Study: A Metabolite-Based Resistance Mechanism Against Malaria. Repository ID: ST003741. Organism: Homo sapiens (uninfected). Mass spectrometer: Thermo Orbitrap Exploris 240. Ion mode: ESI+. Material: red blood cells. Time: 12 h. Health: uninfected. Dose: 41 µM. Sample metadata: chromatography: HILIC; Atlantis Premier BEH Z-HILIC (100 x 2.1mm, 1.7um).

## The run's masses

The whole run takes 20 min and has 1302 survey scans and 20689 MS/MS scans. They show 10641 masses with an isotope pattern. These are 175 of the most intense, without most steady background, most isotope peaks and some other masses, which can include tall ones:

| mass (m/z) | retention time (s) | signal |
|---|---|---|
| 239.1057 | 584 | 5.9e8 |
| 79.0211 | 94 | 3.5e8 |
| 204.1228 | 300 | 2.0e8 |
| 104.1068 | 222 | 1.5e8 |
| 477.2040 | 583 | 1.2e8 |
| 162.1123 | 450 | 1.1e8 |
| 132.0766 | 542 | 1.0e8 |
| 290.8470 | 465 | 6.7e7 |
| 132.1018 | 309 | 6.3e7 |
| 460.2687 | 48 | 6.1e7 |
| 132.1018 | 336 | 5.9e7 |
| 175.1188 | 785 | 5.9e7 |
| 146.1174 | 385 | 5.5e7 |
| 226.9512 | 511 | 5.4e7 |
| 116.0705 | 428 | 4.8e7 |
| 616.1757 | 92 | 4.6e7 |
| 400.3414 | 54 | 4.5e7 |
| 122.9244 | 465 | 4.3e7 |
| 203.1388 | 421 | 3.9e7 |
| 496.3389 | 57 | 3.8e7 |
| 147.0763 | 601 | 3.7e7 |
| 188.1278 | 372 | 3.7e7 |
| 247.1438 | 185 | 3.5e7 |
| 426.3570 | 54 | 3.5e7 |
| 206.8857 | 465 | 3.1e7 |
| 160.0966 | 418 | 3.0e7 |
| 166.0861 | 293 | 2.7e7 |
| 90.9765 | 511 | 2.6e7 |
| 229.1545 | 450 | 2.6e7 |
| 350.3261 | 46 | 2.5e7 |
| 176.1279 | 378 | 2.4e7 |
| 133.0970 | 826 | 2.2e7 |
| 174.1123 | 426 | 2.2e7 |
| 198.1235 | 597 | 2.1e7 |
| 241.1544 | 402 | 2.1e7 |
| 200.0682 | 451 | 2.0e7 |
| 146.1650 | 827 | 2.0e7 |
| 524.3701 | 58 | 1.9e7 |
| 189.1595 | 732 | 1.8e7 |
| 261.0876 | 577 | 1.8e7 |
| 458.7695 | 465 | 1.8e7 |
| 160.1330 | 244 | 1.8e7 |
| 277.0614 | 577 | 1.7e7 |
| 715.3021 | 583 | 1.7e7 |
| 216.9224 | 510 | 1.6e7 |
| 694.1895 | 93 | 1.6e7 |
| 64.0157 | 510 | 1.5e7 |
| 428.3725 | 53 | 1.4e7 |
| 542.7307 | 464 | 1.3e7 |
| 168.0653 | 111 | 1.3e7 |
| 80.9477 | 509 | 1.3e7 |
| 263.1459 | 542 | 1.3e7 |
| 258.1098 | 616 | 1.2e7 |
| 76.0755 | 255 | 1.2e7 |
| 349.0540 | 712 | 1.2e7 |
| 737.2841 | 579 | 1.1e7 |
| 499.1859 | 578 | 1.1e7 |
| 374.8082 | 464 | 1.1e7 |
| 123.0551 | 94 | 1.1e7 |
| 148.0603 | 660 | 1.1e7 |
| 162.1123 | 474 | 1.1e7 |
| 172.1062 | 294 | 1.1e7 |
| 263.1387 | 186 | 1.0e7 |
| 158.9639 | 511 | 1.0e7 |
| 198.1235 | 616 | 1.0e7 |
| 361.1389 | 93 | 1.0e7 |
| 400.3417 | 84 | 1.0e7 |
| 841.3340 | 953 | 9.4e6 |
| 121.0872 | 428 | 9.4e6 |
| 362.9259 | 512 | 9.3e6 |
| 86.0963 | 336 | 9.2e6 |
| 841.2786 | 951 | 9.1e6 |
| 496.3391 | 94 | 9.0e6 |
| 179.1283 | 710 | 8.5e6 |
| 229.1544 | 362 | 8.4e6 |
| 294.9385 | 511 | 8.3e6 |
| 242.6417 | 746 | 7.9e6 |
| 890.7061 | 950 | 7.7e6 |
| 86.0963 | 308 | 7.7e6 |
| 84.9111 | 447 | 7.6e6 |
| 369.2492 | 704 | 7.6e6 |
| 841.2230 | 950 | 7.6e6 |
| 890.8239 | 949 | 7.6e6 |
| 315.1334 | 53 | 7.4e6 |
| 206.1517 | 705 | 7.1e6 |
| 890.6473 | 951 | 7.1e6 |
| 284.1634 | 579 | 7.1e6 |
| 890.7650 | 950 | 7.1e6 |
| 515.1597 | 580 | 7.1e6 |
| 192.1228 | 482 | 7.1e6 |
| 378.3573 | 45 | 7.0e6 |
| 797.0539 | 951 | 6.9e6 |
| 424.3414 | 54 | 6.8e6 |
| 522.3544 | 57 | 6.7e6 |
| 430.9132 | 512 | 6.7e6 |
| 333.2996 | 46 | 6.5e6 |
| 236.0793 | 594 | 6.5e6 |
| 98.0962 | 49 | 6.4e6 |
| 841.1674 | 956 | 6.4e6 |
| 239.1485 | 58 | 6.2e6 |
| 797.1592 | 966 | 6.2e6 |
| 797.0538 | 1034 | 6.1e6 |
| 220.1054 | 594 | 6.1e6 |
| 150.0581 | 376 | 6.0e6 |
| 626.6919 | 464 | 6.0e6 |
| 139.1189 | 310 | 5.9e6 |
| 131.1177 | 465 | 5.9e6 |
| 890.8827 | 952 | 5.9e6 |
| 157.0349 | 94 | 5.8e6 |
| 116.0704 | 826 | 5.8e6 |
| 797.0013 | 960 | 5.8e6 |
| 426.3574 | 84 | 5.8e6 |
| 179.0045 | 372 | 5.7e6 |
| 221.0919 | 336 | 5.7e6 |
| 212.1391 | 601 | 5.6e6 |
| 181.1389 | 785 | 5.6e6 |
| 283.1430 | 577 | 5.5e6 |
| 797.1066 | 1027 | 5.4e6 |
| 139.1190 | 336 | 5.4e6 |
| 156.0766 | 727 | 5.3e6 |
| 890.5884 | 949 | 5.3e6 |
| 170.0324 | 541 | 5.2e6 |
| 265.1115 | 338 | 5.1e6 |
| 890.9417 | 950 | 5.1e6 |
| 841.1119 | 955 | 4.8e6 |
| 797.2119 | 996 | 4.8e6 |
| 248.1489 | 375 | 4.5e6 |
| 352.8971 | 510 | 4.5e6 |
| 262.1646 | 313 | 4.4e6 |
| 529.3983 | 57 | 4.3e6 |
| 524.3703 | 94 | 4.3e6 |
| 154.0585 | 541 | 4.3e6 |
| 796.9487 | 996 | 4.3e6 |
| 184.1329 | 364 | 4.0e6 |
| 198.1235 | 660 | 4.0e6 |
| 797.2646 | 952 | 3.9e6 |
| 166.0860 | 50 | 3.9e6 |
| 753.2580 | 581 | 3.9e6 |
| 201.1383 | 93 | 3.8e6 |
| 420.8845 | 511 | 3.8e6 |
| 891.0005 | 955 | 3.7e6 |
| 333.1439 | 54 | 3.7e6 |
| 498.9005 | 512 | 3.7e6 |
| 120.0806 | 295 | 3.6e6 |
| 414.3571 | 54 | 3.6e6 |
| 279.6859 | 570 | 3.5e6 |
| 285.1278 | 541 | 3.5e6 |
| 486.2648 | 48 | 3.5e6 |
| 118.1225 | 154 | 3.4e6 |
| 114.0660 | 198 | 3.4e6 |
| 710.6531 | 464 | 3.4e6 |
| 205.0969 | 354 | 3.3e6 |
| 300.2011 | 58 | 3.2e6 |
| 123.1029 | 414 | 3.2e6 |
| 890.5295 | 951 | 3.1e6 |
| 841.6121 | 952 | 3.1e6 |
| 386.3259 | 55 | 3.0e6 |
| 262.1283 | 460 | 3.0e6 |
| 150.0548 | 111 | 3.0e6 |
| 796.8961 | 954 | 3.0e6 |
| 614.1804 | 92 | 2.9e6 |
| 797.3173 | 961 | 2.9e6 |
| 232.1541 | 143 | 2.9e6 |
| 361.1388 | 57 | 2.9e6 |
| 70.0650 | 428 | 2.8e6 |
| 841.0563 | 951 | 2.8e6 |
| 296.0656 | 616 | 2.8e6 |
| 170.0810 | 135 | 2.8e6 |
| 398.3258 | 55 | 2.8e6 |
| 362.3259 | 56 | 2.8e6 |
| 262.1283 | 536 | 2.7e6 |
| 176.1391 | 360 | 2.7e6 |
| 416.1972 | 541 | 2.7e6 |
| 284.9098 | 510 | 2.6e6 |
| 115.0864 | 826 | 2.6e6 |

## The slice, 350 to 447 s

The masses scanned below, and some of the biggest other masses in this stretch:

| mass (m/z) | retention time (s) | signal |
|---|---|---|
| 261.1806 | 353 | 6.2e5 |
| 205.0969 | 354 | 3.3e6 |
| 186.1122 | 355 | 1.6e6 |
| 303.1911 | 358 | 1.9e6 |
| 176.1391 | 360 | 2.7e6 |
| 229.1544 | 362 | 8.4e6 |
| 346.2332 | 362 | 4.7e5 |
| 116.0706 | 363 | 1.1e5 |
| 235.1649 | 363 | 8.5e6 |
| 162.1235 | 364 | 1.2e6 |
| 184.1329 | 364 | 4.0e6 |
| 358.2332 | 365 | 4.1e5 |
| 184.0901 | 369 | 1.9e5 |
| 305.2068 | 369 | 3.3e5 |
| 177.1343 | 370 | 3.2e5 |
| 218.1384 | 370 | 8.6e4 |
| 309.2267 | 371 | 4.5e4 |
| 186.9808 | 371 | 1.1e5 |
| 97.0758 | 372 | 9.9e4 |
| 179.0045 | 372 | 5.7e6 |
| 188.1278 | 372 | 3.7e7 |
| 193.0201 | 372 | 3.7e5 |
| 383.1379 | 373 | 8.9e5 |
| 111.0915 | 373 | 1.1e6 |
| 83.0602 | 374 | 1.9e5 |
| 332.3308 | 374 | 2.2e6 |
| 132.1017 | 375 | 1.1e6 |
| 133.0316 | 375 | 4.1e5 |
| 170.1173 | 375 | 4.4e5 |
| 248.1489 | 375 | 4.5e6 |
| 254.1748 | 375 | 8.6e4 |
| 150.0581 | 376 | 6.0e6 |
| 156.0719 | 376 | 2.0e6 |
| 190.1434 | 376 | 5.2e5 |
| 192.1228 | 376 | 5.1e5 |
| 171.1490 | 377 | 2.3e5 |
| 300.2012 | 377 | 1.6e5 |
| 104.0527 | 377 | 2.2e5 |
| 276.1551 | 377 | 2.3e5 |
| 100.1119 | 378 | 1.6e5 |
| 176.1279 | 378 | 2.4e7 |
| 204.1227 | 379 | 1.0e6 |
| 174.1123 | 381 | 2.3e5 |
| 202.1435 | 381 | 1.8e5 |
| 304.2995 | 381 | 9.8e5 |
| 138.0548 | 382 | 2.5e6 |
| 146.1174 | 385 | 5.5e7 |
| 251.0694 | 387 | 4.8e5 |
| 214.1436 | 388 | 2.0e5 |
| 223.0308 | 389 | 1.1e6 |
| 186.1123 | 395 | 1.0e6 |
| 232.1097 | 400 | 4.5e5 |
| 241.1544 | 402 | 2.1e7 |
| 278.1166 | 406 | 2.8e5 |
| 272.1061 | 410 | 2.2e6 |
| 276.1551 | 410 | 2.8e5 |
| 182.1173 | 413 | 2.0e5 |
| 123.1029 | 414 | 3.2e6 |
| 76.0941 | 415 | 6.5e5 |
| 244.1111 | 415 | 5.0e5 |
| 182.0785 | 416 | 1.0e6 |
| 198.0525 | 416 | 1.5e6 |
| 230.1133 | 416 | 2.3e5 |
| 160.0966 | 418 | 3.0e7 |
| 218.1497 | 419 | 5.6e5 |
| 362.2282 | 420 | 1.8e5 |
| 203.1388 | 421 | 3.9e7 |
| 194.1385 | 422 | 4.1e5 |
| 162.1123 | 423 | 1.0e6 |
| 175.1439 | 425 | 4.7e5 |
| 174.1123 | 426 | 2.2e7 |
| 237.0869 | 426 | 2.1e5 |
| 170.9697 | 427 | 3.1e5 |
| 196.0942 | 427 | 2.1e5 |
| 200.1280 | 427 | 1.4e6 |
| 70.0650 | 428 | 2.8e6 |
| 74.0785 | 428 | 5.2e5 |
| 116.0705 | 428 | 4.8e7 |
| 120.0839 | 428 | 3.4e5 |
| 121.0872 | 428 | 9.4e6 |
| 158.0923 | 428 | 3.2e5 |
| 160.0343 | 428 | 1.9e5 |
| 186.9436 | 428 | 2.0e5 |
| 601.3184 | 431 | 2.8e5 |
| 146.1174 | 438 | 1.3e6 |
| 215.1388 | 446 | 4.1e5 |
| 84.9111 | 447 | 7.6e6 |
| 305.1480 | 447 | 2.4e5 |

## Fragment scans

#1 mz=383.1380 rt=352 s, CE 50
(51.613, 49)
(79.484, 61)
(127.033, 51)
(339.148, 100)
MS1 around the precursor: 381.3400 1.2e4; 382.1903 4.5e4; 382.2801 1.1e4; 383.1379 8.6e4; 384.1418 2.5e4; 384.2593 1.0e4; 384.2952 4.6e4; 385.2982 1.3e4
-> Ion formula probably C16H23N4O5S+. A better scan would help confirm this. Confidence 0.77.
Annotated peaks:
  127.033 = C5H7N2S+
  339.148 = C15H23N4O3S+ (loss of CO2)

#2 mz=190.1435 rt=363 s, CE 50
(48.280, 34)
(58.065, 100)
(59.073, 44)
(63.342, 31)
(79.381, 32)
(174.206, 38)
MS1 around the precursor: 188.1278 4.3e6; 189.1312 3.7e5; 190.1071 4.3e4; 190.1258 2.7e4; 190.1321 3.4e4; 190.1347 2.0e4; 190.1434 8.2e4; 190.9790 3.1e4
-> Likely formula C9H19NO3 ([M+H]+, ion C9H20NO3+). Confidence 0.79. The spectrum may be mixed.
Annotated peaks:
  58.065 = C3H8N+

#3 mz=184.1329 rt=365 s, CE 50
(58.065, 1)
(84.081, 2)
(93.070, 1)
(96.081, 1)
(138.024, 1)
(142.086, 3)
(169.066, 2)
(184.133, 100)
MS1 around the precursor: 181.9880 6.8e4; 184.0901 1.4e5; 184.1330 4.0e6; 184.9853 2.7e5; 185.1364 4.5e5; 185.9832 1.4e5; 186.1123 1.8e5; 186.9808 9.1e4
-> Composition C10H18NO2+; not identified further. Confidence 0.98.
Annotated peaks:
  58.065 = C3H8N+
  84.081 = C5H10N+
  93.070 = C7H9+ (loss of C3H9NO2)
  96.081 = C6H10N+ (loss of C4H8O2)
  142.086 = C7H12NO2+ (loss of C3H6)
  184.133 = C10H18NO2+ precursor

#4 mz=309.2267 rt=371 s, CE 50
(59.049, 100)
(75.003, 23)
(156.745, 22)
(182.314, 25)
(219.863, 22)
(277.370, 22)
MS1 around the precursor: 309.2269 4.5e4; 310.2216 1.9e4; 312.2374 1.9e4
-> Likely formula C15H32O6 ([M+H]+, ion C15H33O6+). Some main peaks are unassigned, so the spectrum may be mixed.

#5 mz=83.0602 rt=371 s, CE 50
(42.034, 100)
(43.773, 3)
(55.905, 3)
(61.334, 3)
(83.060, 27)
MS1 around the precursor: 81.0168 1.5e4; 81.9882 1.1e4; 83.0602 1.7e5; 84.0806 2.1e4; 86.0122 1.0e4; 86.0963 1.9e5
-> Composition C4H7N2+; not identified further. A better scan would help confirm this. Confidence 0.98.
Annotated peaks:
  42.034 = C2H4N+ (loss of C2H3N)
  83.060 = C4H7N2+ precursor

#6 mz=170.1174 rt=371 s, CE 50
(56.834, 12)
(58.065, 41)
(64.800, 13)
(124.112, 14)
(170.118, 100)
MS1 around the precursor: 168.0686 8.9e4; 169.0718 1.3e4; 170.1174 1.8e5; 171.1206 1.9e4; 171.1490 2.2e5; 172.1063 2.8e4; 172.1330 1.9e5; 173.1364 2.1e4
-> Composition C9H16NO2+; not identified further. A better scan would help confirm this. Confidence 0.97.
Annotated peaks:
  58.065 = C3H8N+
  124.112 = C8H14N+ (loss of CH2O2)
  170.118 = C9H16NO2+ precursor

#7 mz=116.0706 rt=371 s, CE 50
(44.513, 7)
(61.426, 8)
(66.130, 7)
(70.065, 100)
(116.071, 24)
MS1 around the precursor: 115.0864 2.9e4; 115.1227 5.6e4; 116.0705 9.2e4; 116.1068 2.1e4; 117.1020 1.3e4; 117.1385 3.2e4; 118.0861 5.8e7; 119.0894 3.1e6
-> Likely formula C5H9NO2 ([M+H]+, ion C5H10NO2+). Confidence 0.78. Class: Carboxylic acids and derivatives. A better scan would help confirm this.
Annotated peaks:
  70.065 = C4H8N+ (loss of CH2O2)
  116.071 = C5H10NO2+ precursor
Possible structures for C5H9NO2 [M+H]+ (probability):
  Proline, O=C(O)C1CCCN1, p=33%
  other, p=67%

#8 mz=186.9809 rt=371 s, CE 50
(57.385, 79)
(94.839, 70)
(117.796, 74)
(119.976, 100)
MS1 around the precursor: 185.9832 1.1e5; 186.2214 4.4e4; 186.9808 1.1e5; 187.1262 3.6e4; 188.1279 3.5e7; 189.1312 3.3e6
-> Reads as inorganic or metal-containing ion. A better scan would help confirm this. Confidence 0.78.

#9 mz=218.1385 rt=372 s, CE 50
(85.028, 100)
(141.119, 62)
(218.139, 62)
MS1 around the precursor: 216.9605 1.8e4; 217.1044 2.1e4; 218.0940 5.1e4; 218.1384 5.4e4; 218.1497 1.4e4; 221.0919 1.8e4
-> Composition C10H20NO4+; not identified further. Another ion of the same compound would help confirm this. Confidence 0.92.
Annotated peaks:
  85.028 = C4H5O2+
  218.139 = C10H20NO4+ precursor

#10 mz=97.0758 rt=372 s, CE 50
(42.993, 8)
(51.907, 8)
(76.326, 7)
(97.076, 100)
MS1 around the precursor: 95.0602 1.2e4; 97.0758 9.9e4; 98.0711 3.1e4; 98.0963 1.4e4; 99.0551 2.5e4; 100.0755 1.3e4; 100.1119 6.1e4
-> Ion formula probably C5H9N2+. A better scan would help confirm this.

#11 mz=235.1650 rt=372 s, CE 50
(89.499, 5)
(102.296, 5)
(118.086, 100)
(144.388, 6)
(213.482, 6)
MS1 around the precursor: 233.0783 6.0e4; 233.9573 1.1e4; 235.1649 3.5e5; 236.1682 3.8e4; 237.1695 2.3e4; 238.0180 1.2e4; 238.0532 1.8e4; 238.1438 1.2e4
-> Composition C10H23N2O4+; not identified further. A better scan would help confirm this. Confidence 0.96.
Annotated peaks:
  118.086 = C5H12NO2+

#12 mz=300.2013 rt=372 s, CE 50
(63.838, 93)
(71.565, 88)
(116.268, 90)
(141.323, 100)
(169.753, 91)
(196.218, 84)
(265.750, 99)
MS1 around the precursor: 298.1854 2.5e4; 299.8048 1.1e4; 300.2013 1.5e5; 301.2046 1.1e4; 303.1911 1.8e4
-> Ion formula probably C12H30NO7+. A better scan would help confirm this. Some main peaks are unassigned, so the spectrum may be mixed.

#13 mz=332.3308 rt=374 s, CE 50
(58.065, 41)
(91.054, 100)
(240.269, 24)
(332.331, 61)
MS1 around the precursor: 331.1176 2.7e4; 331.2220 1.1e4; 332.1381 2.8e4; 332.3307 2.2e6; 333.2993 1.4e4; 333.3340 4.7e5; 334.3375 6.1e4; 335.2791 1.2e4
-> Composition C23H42N+; not identified further. Confidence 1.00.
Annotated peaks:
  58.065 = C3H8N+
  91.054 = C7H7+
  240.269 = C16H34N+ (loss of C7H8)
  332.331 = C23H42N+ precursor

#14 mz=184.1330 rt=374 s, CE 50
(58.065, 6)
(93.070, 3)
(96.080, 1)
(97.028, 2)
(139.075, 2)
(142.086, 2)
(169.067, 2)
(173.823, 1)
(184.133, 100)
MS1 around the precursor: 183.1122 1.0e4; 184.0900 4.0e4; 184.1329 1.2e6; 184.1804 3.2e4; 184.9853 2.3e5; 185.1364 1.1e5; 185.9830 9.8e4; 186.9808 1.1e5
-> Composition C10H18NO2+; not identified further. Confidence 1.00.
Annotated peaks:
  58.065 = C3H8N+
  93.070 = C7H9+ (loss of C3H9NO2)
  96.080 = C6H10N+ (loss of C4H8O2)
  97.028 = C5H5O2+ (loss of C5H13N)
  139.075 = C8H11O2+ (loss of C2H7N)
  142.086 = C7H12NO2+ (loss of C3H6)
  184.133 = C10H18NO2+ precursor

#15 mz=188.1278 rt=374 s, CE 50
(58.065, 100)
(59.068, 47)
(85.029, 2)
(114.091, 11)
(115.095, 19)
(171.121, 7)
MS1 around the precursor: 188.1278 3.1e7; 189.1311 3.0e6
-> Composition C9H18NO3+; not identified further. Confidence 0.99.
Annotated peaks:
  58.065 = C3H8N+
  114.091 = C6H12NO+ (loss of C3H6O2)

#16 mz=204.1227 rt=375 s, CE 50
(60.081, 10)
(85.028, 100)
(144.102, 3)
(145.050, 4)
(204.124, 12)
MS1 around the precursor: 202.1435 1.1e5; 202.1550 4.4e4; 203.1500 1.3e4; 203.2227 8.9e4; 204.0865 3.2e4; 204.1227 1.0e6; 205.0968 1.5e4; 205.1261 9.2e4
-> Composition C9H18NO4+; not identified further. Confidence 1.00. Class: Carboxylic acids and derivatives.
Annotated peaks:
  60.081 = C3H10N+
  85.028 = C4H5O2+
  145.050 = C6H9O4+ (loss of C3H9N)
  204.124 = C9H18NO4+ precursor

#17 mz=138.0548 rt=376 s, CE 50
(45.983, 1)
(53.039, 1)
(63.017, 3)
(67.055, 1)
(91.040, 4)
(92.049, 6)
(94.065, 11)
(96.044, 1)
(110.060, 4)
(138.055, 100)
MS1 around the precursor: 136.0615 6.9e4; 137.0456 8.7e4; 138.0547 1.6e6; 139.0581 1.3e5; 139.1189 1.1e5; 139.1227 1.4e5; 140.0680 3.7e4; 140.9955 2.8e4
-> Composition C7H8NO2+; not identified further. Confidence 1.00.
Annotated peaks:
  53.039 = C4H5+ (loss of C3H3NO2)
  67.055 = C5H7+ (loss of C2HNO2)
  92.049 = C6H6N+ (loss of CH2O2)
  94.065 = C6H8N+ (loss of CO2)
  96.044 = C5H6NO+ (loss of C2H2O)
  110.060 = C6H8NO+ (loss of CO)
  138.055 = C7H8NO2+ precursor

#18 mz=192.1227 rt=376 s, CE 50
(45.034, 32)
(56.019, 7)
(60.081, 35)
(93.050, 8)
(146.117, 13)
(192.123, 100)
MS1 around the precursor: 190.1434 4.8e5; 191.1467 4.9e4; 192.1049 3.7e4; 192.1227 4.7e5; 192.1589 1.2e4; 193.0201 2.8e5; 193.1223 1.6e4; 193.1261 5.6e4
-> Composition C8H18NO4+; not identified further. Confidence 0.98.
Annotated peaks:
  45.034 = C2H5O+
  60.081 = C3H10N+
  146.117 = C7H16NO2+ (loss of CH2O2)
  192.123 = C8H18NO4+ precursor

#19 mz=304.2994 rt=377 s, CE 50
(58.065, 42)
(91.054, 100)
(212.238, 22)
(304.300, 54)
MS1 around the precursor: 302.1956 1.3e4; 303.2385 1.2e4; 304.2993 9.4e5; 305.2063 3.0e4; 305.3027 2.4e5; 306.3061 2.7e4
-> Composition C21H38N+; not identified further. Confidence 1.00.
Annotated peaks:
  58.065 = C3H8N+
  91.054 = C7H7+
  212.238 = C14H30N+ (loss of C7H8)
  304.300 = C21H38N+ precursor

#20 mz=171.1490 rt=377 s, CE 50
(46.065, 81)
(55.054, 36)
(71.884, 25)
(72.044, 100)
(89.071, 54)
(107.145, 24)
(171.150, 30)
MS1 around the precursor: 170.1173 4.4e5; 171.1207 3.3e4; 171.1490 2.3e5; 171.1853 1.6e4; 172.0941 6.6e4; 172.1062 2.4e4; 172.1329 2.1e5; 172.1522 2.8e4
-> C9H18N2O, seen as [M+H]+; assigned to 3-Cyclohexyl-1,1-dimethylurea, CN(C)C(=O)NC1CCCCC1. Confidence 0.90. Class: Organic carbonic acids and derivatives.
Annotated peaks:
  46.065 = C2H8N+
  55.054 = C4H7+
  72.044 = C3H6NO+ (loss of C6H13N)
  89.071 = C3H9N2O+ (loss of C6H10)
  171.150 = C9H19N2O+ precursor
Possible structures for C9H18N2O [M+H]+ (probability):
  3-Cyclohexyl-1,1-dimethylurea, CN(C)C(=O)NC1CCCCC1, p=90%
  other, p=10%

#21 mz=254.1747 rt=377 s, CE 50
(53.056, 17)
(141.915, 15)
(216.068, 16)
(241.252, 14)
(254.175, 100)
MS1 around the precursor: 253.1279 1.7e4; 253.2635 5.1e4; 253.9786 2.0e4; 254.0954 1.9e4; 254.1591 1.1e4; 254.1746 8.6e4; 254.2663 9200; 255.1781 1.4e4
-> Ion formula probably C14H24NO3+.

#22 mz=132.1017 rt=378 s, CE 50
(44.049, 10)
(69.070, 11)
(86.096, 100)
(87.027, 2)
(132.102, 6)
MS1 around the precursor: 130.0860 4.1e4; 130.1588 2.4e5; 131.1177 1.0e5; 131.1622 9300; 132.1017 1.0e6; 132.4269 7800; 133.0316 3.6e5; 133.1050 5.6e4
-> Composition C6H14NO2+; not identified further. Confidence 1.00.
Annotated peaks:
  44.049 = C2H6N+ (loss of C4H8O2)
  69.070 = C5H9+ (loss of CH5NO2)
  86.096 = C5H12N+ (loss of CH2O2)
  132.102 = C6H14NO2+ precursor

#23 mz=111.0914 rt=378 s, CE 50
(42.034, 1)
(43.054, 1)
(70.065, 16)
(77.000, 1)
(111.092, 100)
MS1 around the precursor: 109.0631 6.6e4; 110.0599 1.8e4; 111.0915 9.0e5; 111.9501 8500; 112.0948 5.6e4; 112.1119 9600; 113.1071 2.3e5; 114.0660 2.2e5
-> Composition C6H11N2+; not identified further. Confidence 0.99.
Annotated peaks:
  42.034 = C2H4N+ (loss of C4H7N)
  43.054 = C3H7+ (loss of C3H4N2)
  70.065 = C4H8N+ (loss of C2H3N)
  111.092 = C6H11N2+ precursor

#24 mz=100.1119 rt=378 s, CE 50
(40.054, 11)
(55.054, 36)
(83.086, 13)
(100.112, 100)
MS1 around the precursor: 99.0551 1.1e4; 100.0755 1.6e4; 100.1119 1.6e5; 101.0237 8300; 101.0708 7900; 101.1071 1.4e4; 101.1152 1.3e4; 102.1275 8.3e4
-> Composition C6H14N+; not identified further. Confidence 1.00.
Annotated peaks:
  55.054 = C4H7+ (loss of C2H7N)
  83.086 = C6H11+ (loss of NH3)
  100.112 = C6H14N+ precursor

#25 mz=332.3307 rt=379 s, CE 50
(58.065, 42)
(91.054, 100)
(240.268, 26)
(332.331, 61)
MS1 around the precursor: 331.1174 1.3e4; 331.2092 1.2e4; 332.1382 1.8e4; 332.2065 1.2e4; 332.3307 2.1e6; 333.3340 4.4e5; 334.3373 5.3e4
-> Benzyl-dimethyl-tetradecylammonium, CCCCCCCCCCCCCC[N+](C)(C)Cc1ccccc1 or a close isomer (C23H42N, [M]+). Confidence 0.97.
Annotated peaks:
  58.065 = C3H8N+
  91.054 = C7H7+
  240.268 = C16H34N+ (loss of C7H8)
  332.331 = C23H42N+ precursor

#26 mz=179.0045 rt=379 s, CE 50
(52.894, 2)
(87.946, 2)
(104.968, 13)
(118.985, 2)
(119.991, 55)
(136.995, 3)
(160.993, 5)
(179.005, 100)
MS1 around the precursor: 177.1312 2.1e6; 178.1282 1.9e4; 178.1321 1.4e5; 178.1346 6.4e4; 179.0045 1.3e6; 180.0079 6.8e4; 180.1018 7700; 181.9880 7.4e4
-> Arsenobetaine, C5H11AsO2, [M+H]+, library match (level 2). SMILES [As+](C)(C)(C)CC(=O)[O-]

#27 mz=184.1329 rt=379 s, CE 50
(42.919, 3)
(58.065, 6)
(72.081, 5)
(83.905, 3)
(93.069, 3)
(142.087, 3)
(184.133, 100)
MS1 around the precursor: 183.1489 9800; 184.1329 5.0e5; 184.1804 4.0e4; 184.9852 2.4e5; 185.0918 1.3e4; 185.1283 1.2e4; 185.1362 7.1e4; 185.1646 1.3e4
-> Composition C10H18NO2+; not identified further. Confidence 0.95.
Annotated peaks:
  58.065 = C3H8N+
  72.081 = C4H10N+
  93.069 = C7H9+ (loss of C3H9NO2)
  142.087 = C7H12NO2+ (loss of C3H6)
  184.133 = C10H18NO2+ precursor

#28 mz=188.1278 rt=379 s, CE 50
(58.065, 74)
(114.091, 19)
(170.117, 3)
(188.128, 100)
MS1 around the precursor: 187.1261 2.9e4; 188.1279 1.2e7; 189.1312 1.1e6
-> Composition C9H18NO3+; not identified further. Confidence 0.99.
Annotated peaks:
  58.065 = C3H8N+
  114.091 = C6H12NO+ (loss of C3H6O2)
  188.128 = C9H18NO3+ precursor

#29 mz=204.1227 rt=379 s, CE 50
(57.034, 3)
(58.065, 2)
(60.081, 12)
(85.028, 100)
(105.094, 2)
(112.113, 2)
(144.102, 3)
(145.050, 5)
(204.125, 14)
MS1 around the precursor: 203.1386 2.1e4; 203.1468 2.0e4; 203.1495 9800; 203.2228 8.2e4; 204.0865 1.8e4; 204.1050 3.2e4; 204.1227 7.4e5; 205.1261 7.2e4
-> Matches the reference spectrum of Acetylcarnitine. Formula C9H17NO4, ion [M+H]+, structure CC(=O)OC(CC(=O)[O-])C[N+](C)(C)C. A positional isomer or stereoisomer could give the same spectrum.
Annotated peaks:
  57.034 = C3H5O+
  60.081 = C3H10N+ protonated trimethylamine
  85.028 = C4H5O2+ acylcarnitine marker
  144.102 = C7H14NO2+ (loss of C2H4O2)
  145.050 = C6H9O4+ (loss of C3H9N)
  204.125 = C9H18NO4+ precursor

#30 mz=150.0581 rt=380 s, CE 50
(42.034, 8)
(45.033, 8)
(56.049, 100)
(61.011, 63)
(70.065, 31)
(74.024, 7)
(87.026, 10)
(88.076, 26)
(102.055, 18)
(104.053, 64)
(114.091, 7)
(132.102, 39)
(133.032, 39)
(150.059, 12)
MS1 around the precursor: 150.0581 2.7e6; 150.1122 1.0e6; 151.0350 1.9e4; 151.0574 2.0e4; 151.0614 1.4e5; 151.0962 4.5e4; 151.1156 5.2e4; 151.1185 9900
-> C5H11NO2S, [M+H]+: Methionine or an isomer (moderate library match). CSCCC(N)C(=O)O.
Annotated peaks:
  56.049 = C3H6N+ (loss of C2H6O2S)
  61.011 = C2H5S+ (loss of C3H7NO2)
  74.024 = C2H4NO2+ (loss of C3H8S)
  87.026 = C4H7S+ (loss of CH5NO2)
  102.055 = C4H8NO2+ (loss of CH4S)
  104.053 = C4H10NS+ (loss of CH2O2)
  133.032 = C5H9O2S+ (loss of NH3)
  150.059 = C5H12NO2S+ precursor

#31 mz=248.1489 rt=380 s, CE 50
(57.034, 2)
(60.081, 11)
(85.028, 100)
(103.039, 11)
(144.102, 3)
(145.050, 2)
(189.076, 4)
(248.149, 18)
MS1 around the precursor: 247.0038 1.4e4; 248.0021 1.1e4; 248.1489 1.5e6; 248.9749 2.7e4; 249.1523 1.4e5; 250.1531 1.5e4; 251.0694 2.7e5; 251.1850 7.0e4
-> CAR 4:0;O, C11H21NO5, [M+H]+ (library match).
Annotated peaks:
  60.081 = C3H10N+
  85.028 = C4H5O2+
  103.039 = C4H7O3+
  144.102 = C7H14NO2+
  189.076 = C8H13O5+ (loss of C3H9N)
  248.149 = C11H22NO5+ precursor

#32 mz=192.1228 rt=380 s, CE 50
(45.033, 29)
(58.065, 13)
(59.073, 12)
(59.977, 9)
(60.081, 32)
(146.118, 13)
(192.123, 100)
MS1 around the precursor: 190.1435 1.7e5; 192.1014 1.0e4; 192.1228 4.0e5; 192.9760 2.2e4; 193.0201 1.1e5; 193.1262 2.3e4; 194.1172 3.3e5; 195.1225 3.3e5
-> Composition C8H18NO4+; not identified further. Confidence 1.00.
Annotated peaks:
  45.033 = C2H5O+
  58.065 = C3H8N+
  60.081 = C3H10N+
  146.118 = C7H16NO2+ (loss of CH2O2)
  192.123 = C8H18NO4+ precursor

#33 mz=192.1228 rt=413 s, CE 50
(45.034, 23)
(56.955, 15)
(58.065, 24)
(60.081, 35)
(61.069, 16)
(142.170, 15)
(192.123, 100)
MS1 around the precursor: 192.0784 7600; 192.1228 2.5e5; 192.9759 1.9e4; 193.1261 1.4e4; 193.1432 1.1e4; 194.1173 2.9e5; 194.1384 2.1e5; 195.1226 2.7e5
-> Composition C8H18NO4+; not identified further. Confidence 1.00.
Annotated peaks:
  45.034 = C2H5O+
  58.065 = C3H8N+
  60.081 = C3H10N+
  192.123 = C8H18NO4+ precursor

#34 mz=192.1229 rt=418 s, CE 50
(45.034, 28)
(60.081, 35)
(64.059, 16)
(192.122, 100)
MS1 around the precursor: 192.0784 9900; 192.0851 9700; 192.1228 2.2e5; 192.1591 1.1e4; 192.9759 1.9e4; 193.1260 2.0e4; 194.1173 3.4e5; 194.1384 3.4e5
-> Composition C8H18NO4+; not identified further. Confidence 0.92.
Annotated peaks:
  45.034 = C2H5O+
  60.081 = C3H10N+
  192.122 = C8H18NO4+ precursor

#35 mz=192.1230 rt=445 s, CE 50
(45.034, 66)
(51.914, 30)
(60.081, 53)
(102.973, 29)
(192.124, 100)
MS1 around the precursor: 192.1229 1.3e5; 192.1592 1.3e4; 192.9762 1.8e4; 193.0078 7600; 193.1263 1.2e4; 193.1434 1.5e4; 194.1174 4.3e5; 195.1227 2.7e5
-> Likely formula C8H17NO4 ([M+H]+, ion C8H18NO4+). Confidence 0.82.
Annotated peaks:
  45.034 = C2H5O+
  60.081 = C3H10N+
  192.124 = C8H18NO4+ precursor

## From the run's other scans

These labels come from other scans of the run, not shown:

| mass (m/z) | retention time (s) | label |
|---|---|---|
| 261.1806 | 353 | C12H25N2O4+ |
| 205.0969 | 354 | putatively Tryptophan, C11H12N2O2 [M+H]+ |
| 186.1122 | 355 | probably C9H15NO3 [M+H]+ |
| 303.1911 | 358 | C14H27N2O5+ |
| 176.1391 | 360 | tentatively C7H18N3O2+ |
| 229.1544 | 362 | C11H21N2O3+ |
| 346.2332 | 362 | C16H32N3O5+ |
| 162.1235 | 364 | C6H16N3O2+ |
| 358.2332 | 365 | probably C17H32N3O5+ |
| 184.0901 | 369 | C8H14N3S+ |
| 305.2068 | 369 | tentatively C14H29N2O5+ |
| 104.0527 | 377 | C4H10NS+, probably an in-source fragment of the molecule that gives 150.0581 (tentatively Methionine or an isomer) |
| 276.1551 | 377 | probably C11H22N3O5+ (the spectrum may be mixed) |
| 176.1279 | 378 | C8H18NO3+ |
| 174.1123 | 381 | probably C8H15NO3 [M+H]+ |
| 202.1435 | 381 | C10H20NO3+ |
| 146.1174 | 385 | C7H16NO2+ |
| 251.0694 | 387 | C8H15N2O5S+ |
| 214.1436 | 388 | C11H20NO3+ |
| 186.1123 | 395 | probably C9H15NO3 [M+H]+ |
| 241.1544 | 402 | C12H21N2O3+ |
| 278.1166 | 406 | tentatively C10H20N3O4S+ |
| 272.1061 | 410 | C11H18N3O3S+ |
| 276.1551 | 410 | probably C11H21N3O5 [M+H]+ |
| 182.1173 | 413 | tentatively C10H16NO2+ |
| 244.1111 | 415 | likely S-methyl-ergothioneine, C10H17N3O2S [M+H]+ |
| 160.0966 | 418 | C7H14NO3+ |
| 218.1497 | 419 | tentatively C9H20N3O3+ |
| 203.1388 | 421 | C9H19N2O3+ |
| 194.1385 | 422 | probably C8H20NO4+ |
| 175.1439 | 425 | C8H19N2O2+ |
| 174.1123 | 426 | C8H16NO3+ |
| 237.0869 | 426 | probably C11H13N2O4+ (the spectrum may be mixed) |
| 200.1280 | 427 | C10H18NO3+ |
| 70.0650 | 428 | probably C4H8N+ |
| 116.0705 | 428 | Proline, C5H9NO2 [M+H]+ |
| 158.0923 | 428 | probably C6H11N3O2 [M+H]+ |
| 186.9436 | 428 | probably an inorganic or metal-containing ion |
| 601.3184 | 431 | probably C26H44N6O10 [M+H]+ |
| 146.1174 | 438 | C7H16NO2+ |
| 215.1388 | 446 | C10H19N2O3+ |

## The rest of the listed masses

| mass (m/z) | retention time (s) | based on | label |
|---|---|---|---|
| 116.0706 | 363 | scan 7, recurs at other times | probably C5H9NO2 [M+H]+ (perhaps background, or a peak's tail) |
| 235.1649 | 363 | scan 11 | probably C10H23N2O4+ |
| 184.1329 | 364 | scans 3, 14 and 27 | C10H18NO2+ |
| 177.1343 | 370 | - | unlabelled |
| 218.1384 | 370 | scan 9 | probably C10H20NO4+ |
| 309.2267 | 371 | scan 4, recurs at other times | probably C15H32O6 [M+H]+ (the spectrum may be mixed) (perhaps background, or a peak's tail) |
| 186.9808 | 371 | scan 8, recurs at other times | probably an inorganic or metal-containing ion (perhaps background, or a peak's tail) |
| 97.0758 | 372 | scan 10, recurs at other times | tentatively C5H9N2+ (perhaps background, or a peak's tail) |
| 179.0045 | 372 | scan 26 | putatively Arsenobetaine, C5H11AsO2 [M+H]+ |
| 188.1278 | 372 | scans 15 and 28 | C9H18NO3+ |
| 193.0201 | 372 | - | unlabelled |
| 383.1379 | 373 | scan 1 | tentatively C16H23N4O5S+ |
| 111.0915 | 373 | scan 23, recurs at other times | C6H11N2+ (perhaps background, or a peak's tail) |
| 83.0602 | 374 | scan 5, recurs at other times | probably C4H7N2+ (perhaps background, or a peak's tail) |
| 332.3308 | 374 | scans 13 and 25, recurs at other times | Benzyl-dimethyl-tetradecylammonium or an isomer, C23H42N [M]+, usually a lab contaminant (perhaps background, or a peak's tail) |
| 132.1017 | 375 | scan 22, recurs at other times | C6H14NO2+ (perhaps background, or a peak's tail) |
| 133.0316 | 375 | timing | probably [M+H-NH3]+ of the molecule that gives 150.0581 (tentatively Methionine or an isomer) |
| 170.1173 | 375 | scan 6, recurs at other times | probably C9H16NO2+ (perhaps background, or a peak's tail) |
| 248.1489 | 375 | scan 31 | putatively CAR 4:0;O, C11H21NO5 [M+H]+ |
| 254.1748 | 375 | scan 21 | tentatively C14H24NO3+ |
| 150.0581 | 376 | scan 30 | tentatively Methionine or an isomer, C5H11NO2S [M+H]+ |
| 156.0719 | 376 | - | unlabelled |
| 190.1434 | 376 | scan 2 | probably C9H19NO3 [M+H]+ (the spectrum may be mixed) |
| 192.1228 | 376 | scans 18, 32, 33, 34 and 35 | probably C8H17NO4 [M+H]+ |
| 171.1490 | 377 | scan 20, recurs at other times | 3-Cyclohexyl-1,1-dimethylurea, C9H18N2O [M+H]+ (perhaps background, or a peak's tail) |
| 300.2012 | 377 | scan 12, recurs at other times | tentatively C12H30NO7+ (the spectrum may be mixed) (perhaps background, or a peak's tail) |
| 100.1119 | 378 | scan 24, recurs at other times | C6H14N+ (perhaps background, or a peak's tail) |
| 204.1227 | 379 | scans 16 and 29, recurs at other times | putatively Acetylcarnitine, C9H17NO4 [M+H]+ (perhaps background, or a peak's tail) |
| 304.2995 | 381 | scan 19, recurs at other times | C21H38N+ (perhaps background, or a peak's tail) |
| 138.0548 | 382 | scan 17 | C7H8NO2+ |
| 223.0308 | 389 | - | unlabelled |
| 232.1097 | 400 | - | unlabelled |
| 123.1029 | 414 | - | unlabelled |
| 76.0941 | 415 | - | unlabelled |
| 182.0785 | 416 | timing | probably [M+Na]+ of the molecule that gives 160.0966 (C7H13NO3) |
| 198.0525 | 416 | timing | probably [M+K]+ of the molecule that gives 160.0966 (C7H13NO3) |
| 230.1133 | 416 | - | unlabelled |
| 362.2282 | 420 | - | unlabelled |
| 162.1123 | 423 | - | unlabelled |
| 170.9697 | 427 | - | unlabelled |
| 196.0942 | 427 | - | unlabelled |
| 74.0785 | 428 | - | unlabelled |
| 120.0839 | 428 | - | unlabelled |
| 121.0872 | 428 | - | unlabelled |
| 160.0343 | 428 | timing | probably [M+2Na-H]+ of the molecule that gives 116.0705 (Proline) |
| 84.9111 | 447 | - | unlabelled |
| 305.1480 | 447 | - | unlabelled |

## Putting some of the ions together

- At 376 s, 3 masses probably come from one molecule, tentatively Methionine or an isomer (C5H11NO2S): 150.0581 [M+H]+, 133.0316 [M+H-NH3]+ and 104.0527 fragment.
- At 418 s, 3 masses probably come from one molecule, C7H13NO3: 160.0966 [M+H]+, 182.0785 [M+Na]+ and 198.0525 [M+K]+.
- At 428 s, 2 masses probably come from one molecule, Proline (C5H9NO2): 116.0705 [M+H]+ and 160.0343 [M+2Na-H]+.